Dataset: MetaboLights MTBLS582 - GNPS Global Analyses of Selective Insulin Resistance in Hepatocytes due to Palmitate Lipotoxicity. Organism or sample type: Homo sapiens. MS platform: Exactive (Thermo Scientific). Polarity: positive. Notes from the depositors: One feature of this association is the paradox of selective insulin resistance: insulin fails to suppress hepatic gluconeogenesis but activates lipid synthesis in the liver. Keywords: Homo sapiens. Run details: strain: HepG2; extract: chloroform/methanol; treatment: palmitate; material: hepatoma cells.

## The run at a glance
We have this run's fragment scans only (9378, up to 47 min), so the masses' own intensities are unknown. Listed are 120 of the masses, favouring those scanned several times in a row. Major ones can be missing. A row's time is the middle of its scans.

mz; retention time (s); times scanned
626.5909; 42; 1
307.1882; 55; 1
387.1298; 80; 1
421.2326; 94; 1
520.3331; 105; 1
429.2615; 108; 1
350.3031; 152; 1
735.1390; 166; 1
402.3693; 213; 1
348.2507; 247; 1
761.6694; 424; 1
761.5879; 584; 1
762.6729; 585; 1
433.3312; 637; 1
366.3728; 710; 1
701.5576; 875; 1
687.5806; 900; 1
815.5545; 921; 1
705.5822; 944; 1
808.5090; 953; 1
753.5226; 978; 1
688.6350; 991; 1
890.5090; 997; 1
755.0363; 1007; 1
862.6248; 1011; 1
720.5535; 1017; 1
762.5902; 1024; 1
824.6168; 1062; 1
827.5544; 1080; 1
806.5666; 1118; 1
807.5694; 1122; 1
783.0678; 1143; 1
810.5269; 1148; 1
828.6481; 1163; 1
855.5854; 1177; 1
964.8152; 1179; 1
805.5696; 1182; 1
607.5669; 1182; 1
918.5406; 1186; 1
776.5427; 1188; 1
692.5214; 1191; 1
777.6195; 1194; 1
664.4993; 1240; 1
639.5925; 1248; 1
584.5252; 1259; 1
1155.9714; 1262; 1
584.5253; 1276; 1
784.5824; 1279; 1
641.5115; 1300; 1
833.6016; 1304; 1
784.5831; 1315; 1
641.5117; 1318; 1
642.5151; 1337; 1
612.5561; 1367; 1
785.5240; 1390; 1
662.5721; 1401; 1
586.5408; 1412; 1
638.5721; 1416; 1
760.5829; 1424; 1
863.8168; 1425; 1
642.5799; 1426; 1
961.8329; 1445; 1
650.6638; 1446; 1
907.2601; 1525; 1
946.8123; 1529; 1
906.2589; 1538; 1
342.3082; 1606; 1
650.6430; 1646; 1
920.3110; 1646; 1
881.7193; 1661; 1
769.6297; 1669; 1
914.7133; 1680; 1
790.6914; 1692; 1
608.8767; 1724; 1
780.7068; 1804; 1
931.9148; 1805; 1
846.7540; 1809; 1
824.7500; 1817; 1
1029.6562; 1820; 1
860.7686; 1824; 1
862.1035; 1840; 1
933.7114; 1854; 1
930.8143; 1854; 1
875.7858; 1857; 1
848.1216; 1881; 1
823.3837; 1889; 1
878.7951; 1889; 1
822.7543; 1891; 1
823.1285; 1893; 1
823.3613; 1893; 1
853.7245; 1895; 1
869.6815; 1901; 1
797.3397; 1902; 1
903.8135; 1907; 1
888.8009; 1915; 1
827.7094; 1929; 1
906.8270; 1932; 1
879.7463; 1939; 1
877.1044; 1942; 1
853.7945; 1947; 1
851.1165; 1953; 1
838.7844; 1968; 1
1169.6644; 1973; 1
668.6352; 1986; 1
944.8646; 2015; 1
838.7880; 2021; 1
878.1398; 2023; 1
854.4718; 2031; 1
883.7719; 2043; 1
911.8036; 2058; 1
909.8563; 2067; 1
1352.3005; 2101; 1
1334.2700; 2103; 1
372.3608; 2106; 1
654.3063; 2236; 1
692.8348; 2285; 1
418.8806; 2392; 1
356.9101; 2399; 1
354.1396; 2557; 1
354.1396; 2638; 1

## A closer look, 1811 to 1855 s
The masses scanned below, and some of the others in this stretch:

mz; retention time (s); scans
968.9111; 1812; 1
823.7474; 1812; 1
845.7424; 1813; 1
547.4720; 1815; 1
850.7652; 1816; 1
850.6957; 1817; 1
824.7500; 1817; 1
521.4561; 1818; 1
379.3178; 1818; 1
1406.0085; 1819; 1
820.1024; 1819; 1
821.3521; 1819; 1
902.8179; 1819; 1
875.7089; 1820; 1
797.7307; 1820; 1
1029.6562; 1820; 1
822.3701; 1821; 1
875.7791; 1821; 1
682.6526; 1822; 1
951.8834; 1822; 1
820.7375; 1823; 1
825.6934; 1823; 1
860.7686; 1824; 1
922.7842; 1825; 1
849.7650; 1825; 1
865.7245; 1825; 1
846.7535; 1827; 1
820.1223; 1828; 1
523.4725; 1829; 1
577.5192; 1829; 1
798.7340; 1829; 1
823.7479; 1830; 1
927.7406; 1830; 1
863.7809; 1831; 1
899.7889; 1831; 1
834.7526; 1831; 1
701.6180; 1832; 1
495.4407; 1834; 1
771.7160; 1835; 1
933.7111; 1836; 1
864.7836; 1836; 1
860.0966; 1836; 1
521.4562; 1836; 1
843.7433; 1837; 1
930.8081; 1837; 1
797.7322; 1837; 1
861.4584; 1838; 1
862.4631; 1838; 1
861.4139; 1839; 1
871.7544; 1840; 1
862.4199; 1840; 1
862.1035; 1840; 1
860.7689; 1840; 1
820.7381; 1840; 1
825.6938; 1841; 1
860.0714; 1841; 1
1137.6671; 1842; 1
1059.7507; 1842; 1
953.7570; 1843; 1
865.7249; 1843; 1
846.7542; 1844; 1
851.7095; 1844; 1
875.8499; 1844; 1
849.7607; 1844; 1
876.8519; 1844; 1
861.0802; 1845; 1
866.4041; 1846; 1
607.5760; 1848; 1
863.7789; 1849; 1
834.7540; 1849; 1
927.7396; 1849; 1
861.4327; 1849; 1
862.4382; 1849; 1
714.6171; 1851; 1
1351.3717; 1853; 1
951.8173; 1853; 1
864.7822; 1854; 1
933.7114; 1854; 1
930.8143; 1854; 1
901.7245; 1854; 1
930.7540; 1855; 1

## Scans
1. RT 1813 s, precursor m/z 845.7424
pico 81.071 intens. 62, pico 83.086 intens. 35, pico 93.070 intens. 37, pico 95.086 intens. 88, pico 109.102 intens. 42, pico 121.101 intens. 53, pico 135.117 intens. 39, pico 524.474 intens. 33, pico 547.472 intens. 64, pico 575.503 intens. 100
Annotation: Ion formula C53H98NO6+; adduct and structure open. (p = 0.93) Likely class: Glycerolipids. What was isolated is the M+1 isotope of that ion.

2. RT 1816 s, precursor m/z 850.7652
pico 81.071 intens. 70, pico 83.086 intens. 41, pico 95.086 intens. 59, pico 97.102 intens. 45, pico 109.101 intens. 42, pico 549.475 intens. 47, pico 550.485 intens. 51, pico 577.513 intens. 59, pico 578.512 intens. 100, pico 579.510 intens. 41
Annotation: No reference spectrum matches. No formula scored well. Fragments with one fitting formula: 109.101 C8H13+, 97.102 C7H13+, 95.086 C7H11+, 83.086 C6H11+, 81.071 C6H9+.

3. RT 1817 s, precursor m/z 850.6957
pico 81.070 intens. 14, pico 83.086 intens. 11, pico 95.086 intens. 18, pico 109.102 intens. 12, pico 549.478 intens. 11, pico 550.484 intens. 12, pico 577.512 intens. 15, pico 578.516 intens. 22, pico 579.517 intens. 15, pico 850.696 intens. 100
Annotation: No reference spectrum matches. No formula scored well. Fragments with one fitting formula: 109.102 C8H13+, 95.086 C7H11+, 83.086 C6H11+, 81.070 C6H9+.

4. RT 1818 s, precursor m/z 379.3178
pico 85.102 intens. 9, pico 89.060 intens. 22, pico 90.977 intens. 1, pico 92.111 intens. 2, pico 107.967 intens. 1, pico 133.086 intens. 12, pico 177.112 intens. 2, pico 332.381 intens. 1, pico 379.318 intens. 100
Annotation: Ion formula probably C22H44NaO3+. (p = 0.59).
Fragment ions: 85.102 C6H13+; 379.318 precursor

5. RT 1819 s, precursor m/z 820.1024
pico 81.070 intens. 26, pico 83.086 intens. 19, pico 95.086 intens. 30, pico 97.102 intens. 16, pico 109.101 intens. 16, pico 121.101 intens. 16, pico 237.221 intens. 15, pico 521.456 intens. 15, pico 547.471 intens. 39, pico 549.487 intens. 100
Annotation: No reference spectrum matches. No formula scored well. Fragments with one fitting formula: 121.101 C9H13+, 109.101 C8H13+, 97.102 C7H13+, 95.086 C7H11+, 83.086 C6H11+, 81.070 C6H9+.

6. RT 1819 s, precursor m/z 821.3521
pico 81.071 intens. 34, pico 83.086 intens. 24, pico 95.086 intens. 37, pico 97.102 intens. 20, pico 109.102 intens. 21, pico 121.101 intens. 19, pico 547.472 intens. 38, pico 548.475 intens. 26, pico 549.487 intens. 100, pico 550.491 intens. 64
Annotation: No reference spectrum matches. No formula scored well. Fragments with one fitting formula: 121.101 C9H13+, 109.102 C8H13+, 97.102 C7H13+, 95.086 C7H11+, 83.086 C6H11+, 81.071 C6H9+.

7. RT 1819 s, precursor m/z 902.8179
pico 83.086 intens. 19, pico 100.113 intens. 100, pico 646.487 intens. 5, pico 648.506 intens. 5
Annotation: Ion formula probably C57H108NO6+. (p = 0.78).
Fragment ions: 83.086 C6H11+

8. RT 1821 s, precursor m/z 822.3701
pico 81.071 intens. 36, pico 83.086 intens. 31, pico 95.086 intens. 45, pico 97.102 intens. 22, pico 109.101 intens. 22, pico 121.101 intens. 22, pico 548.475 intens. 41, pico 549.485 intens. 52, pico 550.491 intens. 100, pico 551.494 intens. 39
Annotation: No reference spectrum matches. No formula scored well. Fragments with one fitting formula: 121.101 C9H13+, 109.101 C8H13+, 97.102 C7H13+, 95.086 C7H11+, 83.086 C6H11+, 81.071 C6H9+.

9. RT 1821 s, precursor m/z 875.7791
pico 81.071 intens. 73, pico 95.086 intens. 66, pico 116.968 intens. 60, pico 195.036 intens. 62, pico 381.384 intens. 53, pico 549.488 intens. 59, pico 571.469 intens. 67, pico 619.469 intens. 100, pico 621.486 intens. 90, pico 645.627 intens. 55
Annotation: Ion formula probably C54H103N2O6+. This ion alone may not settle the call. (p = 0.50).
Fragment ions: 81.071 C6H9+; 95.086 C7H11+; 549.488 C35H65O4+; 571.469 C32H63N2O6+; 621.486 C36H65N2O6+

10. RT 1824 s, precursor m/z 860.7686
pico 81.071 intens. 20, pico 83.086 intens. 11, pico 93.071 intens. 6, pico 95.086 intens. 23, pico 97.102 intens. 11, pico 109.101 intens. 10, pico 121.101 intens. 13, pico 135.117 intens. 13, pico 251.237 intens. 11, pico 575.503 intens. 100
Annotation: triacylglycerol; TG 51:3; C54H98O6; [M+NH4]+.
Fragment ions: 81.071 C6H9+; 83.086 C6H11+; 93.071 C7H9+; 95.086 C7H11+; 97.102 C7H13+; 109.101 C8H13+; 121.101 C9H13+; 135.117 C10H15+

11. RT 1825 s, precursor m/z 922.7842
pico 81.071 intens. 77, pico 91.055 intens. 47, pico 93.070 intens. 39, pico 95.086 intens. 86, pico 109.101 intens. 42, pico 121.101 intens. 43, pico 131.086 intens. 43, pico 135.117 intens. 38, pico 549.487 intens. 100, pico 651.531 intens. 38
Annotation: Ion formula C59H104NO6+; adduct and structure open. (p = 0.99). Likely class: Glycerolipids.
Fragment ions: 81.071 C6H9+; 91.055 C7H7+; 93.070 C7H9+; 95.086 C7H11+; 109.101 C8H13+; 121.101 C9H13+; 131.086 C10H11+; 135.117 C10H15+

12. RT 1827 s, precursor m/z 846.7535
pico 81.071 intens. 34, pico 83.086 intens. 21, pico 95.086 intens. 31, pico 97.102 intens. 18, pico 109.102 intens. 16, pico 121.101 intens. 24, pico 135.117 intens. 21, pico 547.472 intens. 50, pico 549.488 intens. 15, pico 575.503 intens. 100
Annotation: [M+NH4]+ of TG 50:3, C53H96O6 (rule-based lipid annotation). Only the total of carbons and double bonds is known.
Fragment ions: 81.071 C6H9+; 83.086 C6H11+; 95.086 C7H11+; 97.102 C7H13+; 109.102 C8H13+; 121.101 C9H13+; 135.117 C10H15+

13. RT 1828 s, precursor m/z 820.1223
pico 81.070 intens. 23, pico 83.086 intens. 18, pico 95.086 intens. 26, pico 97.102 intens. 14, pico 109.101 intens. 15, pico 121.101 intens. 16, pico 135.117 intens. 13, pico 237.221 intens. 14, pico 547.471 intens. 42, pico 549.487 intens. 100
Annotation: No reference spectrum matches. No formula scored well. Fragments with one fitting formula: 121.101 C9H13+, 109.101 C8H13+, 97.102 C7H13+, 95.086 C7H11+, 83.086 C6H11+, 81.070 C6H9+.

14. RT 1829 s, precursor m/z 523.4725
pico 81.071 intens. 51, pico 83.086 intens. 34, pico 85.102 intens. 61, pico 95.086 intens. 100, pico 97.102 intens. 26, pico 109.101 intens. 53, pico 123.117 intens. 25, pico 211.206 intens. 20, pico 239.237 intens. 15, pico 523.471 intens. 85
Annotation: Ion formula probably C33H63O4+. (p = 0.66).
Fragment ions: 81.071 C6H9+; 83.086 C6H11+; 85.102 C6H13+; 95.086 C7H11+; 97.102 C7H13+; 109.101 C8H13+; 123.117 C9H15+; 211.206 C14H27O+; 523.471 precursor

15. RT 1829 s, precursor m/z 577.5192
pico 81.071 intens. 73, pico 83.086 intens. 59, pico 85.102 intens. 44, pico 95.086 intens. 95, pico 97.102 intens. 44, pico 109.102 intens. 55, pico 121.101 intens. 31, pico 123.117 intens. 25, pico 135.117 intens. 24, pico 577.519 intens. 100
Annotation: Ion C37H69O4+, likely [M+H-H2O]+ of C37H70O5; structure open. (p = 0.98). Likely class: Glycerolipids.
Fragment ions: 81.071 C6H9+; 83.086 C6H11+; 85.102 C6H13+; 95.086 C7H11+; 97.102 C7H13+; 109.102 C8H13+; 121.101 C9H13+; 123.117 C9H15+; 135.117 C10H15+; 577.519 precursor

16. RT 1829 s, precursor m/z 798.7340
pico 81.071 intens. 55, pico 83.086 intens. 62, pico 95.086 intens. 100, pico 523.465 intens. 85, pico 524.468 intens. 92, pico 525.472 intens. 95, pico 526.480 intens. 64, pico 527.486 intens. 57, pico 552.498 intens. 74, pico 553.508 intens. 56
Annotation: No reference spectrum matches. No formula scored well. Fragments with one fitting formula: 95.086 C7H11+, 83.086 C6H11+, 81.071 C6H9+.

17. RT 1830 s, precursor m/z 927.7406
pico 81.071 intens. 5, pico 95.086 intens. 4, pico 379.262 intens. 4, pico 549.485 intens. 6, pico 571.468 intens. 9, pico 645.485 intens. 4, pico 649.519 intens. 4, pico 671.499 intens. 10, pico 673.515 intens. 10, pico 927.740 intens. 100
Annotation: Ion formula probably C59H100NaO6+.

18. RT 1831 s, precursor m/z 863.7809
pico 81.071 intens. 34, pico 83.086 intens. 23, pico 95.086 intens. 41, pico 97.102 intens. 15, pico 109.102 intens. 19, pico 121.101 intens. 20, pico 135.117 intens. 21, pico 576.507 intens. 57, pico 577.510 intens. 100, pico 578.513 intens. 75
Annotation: Ion formula C53H103N2O6+; adduct and structure open. This ion alone may not settle the call. (p = 0.96).
Fragment ions: 81.071 C6H9+; 83.086 C6H11+; 95.086 C7H11+; 97.102 C7H13+; 109.102 C8H13+; 121.101 C9H13+; 135.117 C10H15+; 577.510 C36H67NO4+•

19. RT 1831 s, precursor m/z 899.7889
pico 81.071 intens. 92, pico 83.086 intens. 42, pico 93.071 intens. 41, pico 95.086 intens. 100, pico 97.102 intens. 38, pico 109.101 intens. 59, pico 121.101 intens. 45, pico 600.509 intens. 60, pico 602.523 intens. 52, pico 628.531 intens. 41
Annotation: Ion formula C57H104NO6+; adduct and structure open. (p = 0.95) Likely class: Glycerolipids. What was isolated is the M+1 isotope of that ion.

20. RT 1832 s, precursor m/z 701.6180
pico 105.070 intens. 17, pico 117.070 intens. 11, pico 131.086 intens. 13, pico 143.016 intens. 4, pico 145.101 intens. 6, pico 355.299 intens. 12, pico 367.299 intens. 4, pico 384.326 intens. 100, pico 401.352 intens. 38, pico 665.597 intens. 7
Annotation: Ion formula probably C44H81N2O4+. (p = 0.67). Likely class: Fatty Acyls.
Fragment ions: 105.070 C8H9+; 117.070 C9H9+; 131.086 C10H11+; 145.101 C11H13+
Possible structures for C44H80N2O4 [M+H]+ (probability): CCCCCCC(O)CCCCCCCCCCC(=O)NCc1cccc(CNC(=O)CCCCCCCCCCC(O)CCCCCC)c1, p=42%; something else, p=58%

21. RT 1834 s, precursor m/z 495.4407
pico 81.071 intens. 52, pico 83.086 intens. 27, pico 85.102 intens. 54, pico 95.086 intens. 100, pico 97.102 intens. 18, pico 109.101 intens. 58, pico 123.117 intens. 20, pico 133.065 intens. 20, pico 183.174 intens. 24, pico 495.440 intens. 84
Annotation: Ion formula probably C31H59O4+. (p = 0.80).
Fragment ions: 81.071 C6H9+; 83.086 C6H11+; 85.102 C6H13+; 95.086 C7H11+; 97.102 C7H13+; 109.101 C8H13+; 123.117 C9H15+; 133.065 C9H9O+; 183.174 C12H23O+; 495.440 precursor

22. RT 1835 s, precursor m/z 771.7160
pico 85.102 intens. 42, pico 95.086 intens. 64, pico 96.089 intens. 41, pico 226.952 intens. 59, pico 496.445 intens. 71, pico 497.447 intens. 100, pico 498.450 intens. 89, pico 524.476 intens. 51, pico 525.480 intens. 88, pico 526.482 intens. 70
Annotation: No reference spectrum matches. No formula scored well. Fragments with one fitting formula: 95.086 C7H11+, 85.102 C6H13+.

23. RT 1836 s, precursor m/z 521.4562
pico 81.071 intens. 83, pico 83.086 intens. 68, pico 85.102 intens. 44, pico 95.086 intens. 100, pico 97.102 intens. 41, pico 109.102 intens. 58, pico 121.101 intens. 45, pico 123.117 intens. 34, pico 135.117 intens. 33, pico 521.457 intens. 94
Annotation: Ion C33H61O4+, likely [M+H-H2O]+ of C33H62O5; structure open. (p = 0.98). Likely class: Glycerolipids.
Fragment ions: 81.071 C6H9+; 83.086 C6H11+; 85.102 C6H13+; 95.086 C7H11+; 97.102 C7H13+; 109.102 C8H13+; 121.101 C9H13+; 123.117 C9H15+; 135.117 C10H15+; 521.457 precursor

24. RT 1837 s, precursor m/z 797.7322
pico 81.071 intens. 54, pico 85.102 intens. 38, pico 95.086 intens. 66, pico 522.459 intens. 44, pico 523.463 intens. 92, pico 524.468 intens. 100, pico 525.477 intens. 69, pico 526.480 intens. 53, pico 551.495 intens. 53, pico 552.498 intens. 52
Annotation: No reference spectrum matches. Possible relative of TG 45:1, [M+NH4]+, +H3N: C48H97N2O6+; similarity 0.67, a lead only. No formula scored well. Fragments with one fitting formula: 95.086 C7H11+, 85.102 C6H13+, 81.071 C6H9+.

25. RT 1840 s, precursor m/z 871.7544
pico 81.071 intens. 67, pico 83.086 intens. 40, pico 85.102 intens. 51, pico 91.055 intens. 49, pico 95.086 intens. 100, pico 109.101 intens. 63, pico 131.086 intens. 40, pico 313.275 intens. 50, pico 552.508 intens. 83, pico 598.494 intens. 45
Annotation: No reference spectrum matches. No formula scored well. Fragments with one fitting formula: 131.086 C10H11+, 109.101 C8H13+, 95.086 C7H11+, 91.055 C7H7+, 85.102 C6H13+, 83.086 C6H11+, 81.071 C6H9+.

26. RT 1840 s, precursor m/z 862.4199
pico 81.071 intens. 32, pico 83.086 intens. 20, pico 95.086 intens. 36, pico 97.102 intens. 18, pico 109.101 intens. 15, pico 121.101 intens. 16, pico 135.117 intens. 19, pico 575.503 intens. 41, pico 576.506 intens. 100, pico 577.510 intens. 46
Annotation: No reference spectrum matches. No formula scored well. Fragments with one fitting formula: 135.117 C10H15+, 121.101 C9H13+, 109.101 C8H13+, 97.102 C7H13+, 95.086 C7H11+, 83.086 C6H11+, 81.071 C6H9+.

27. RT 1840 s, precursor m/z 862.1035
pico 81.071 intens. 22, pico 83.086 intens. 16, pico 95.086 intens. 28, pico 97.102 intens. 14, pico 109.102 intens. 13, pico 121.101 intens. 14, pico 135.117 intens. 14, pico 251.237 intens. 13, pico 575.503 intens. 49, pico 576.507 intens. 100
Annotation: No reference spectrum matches. No formula scored well. Fragments with one fitting formula: 135.117 C10H15+, 121.101 C9H13+, 109.102 C8H13+, 97.102 C7H13+, 95.086 C7H11+, 83.086 C6H11+, 81.071 C6H9+.

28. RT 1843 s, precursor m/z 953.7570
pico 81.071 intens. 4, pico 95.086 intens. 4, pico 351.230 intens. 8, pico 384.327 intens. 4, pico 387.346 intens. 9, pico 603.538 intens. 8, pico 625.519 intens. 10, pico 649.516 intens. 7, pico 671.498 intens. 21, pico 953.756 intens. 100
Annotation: Ion formula C61H102NaO6+; adduct and structure open.

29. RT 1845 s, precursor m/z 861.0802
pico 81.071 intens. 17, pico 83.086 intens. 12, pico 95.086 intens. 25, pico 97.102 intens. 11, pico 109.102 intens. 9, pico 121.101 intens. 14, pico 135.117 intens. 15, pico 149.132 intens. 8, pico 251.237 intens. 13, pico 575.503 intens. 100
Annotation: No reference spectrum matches. No formula scored well. Fragments with one fitting formula: 135.117 C10H15+, 121.101 C9H13+, 109.102 C8H13+, 97.102 C7H13+, 95.086 C7H11+, 83.086 C6H11+, 81.071 C6H9+.

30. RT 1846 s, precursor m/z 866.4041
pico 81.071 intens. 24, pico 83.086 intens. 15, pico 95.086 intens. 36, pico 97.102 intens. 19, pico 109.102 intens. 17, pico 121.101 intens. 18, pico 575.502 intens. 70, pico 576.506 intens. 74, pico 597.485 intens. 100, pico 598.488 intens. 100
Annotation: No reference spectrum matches. No formula scored well. Fragments with one fitting formula: 121.101 C9H13+, 109.102 C8H13+, 97.102 C7H13+, 95.086 C7H11+, 83.086 C6H11+, 81.071 C6H9+.

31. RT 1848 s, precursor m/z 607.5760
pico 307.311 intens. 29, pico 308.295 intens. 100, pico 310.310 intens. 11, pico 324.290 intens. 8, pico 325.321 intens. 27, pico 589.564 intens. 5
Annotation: Ion C38H75N2O3+, likely [M+H]+ of C38H74N2O3; structure open.

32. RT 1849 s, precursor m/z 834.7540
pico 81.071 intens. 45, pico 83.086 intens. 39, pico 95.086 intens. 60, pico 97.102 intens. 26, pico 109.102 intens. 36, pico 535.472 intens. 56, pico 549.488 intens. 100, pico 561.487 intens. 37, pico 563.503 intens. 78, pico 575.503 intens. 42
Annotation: [M+NH4]+ of TG 49:2, C52H96O6 (rule-based lipid annotation).
Fragment ions: 81.071 C6H9+; 83.086 C6H11+; 95.086 C7H11+; 97.102 C7H13+; 109.102 C8H13+

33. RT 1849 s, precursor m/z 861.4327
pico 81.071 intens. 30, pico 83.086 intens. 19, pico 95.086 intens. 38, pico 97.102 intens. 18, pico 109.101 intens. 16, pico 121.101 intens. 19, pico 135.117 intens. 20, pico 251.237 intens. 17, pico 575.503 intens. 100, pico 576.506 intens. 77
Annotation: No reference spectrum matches. No formula scored well. Fragments with one fitting formula: 135.117 C10H15+, 121.101 C9H13+, 109.101 C8H13+, 97.102 C7H13+, 95.086 C7H11+, 83.086 C6H11+, 81.071 C6H9+.

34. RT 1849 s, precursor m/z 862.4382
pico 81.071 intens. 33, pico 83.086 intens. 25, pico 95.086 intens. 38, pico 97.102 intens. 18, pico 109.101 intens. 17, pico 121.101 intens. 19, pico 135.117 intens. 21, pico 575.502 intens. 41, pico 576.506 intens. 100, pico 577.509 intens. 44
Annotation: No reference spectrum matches. No formula scored well. Fragments with one fitting formula: 121.101 C9H13+, 109.101 C8H13+, 97.102 C7H13+, 95.086 C7H11+, 83.086 C6H11+, 81.071 C6H9+.

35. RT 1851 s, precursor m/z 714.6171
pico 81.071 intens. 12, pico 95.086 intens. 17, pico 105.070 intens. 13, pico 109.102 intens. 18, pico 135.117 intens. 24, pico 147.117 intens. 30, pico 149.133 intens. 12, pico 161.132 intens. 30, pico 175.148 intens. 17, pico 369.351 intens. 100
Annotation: Level 3: CE 22:6 | C49H76O2 | [M+NH4]+.
Fragment ions: 81.071 C6H9+; 95.086 C7H11+; 105.070 C8H9+; 109.102 C8H13+; 135.117 C10H15+; 147.117 C11H15+; 149.133 C11H17+; 161.132 C12H17+; 175.148 C13H19+

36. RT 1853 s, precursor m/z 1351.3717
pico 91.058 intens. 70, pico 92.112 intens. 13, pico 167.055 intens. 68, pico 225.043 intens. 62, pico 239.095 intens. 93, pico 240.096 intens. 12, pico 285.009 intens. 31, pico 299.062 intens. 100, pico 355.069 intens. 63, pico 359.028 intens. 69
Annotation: Reads as siloxane background ion. (p = 0.95)

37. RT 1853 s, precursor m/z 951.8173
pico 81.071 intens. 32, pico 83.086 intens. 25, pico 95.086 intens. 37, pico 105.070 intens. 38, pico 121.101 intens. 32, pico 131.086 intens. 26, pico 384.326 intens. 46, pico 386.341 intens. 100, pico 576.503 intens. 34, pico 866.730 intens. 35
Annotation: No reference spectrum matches. No formula scored well. Fragments with one fitting formula: 131.086 C10H11+, 121.101 C9H13+, 105.070 C8H9+, 95.086 C7H11+, 83.086 C6H11+, 81.071 C6H9+.

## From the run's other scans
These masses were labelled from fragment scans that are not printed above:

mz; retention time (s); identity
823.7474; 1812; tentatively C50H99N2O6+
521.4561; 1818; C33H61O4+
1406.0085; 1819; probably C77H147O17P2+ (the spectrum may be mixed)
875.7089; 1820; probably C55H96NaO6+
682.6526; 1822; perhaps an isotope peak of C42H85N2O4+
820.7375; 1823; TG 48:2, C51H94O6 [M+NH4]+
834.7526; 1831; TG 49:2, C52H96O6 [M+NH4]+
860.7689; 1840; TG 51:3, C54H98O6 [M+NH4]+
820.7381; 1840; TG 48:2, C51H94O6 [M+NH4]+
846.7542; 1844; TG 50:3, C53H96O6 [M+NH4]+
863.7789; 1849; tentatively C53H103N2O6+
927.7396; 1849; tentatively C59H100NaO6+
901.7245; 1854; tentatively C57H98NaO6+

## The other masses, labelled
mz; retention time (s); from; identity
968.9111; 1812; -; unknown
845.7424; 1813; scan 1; perhaps an isotope peak of C53H98NO6+
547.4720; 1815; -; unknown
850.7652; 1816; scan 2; unknown
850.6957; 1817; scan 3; unknown
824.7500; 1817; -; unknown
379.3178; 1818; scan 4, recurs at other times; tentatively C22H44NaO3+ (perhaps background, or a peak's tail)
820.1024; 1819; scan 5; unknown
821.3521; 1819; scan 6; unknown
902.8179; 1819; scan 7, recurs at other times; tentatively C57H108NO6+ (perhaps background, or a peak's tail)
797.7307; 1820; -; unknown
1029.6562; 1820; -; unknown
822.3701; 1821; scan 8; unknown
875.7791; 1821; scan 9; tentatively C54H103N2O6+
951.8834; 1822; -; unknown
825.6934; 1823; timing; probably [M+Na]+ of the molecule that gives 820.7375 (TG 48:2)
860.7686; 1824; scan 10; TG 51:3, C54H98O6 [M+NH4]+
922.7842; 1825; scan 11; C59H104NO6+
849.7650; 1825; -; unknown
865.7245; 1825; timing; probably [M+Na]+ of the molecule that gives 860.7686 (TG 51:3)
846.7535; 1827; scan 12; TG 50:3, C53H96O6 [M+NH4]+
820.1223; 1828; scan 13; unknown
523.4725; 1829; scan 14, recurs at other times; tentatively C33H63O4+ (perhaps background, or a peak's tail)
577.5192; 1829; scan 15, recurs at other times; probably C37H70O5 [M+H-H2O]+ (perhaps background, or a peak's tail)
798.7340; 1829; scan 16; unknown
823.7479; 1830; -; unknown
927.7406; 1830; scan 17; tentatively C59H100NaO6+
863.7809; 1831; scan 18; probably C53H103N2O6+
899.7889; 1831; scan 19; perhaps an isotope peak of C57H104NO6+
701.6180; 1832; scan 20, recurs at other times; tentatively C44H81N2O4+ (perhaps background, or a peak's tail)
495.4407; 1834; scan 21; tentatively C31H59O4+
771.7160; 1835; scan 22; unknown
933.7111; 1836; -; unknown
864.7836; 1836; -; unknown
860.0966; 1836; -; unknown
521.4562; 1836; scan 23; probably C33H62O5 [M+H-H2O]+
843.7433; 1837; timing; probably [M+H]+ of the molecule that gives 860.7689 (TG 51:3)
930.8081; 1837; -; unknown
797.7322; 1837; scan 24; unknown
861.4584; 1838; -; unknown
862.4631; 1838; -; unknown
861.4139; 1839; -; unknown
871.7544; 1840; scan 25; unknown
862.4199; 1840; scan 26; unknown
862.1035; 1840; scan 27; unknown
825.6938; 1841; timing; probably [M+Na]+ of the molecule that gives 820.7381 (TG 48:2)
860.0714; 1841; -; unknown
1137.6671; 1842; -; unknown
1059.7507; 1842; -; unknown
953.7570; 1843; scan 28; probably C61H102NaO6+
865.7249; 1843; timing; probably [M+Na]+ of the molecule that gives 860.7689 (TG 51:3)
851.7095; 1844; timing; probably [M+Na]+ of the molecule that gives 846.7542 (TG 50:3)
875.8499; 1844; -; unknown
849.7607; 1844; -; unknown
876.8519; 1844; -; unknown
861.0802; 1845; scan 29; unknown
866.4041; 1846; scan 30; unknown
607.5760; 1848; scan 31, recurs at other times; probably C38H74N2O3 [M+H]+ (perhaps background, or a peak's tail)
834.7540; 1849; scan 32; TG 49:2, C52H96O6 [M+NH4]+
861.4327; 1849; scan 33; unknown
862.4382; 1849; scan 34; unknown
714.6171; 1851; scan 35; CE 22:6, C49H76O2 [M+NH4]+
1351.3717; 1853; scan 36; probably a siloxane background ion
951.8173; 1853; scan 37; unknown
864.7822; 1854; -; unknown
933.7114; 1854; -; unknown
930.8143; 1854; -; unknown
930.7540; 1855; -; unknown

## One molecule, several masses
- At 1823 s, 2 masses probably come from one molecule, TG 48:2 (C51H94O6): 820.7375 [M+NH4]+ and 825.6934 [M+Na]+.
- At 1824 s, 2 masses probably come from one molecule, TG 51:3 (C54H98O6): 860.7686 [M+NH4]+ and 865.7245 [M+Na]+.
- At 1840 s, 3 masses probably come from one molecule, TG 51:3 (C54H98O6): 860.7689 [M+NH4]+, 843.7433 [M+H]+ and 865.7249 [M+Na]+.
- At 1840 s, 2 masses probably come from one molecule, TG 48:2 (C51H94O6): 820.7381 [M+NH4]+ and 825.6938 [M+Na]+.
- At 1844 s, 2 masses probably come from one molecule, TG 50:3 (C53H96O6): 846.7542 [M+NH4]+ and 851.7095 [M+Na]+.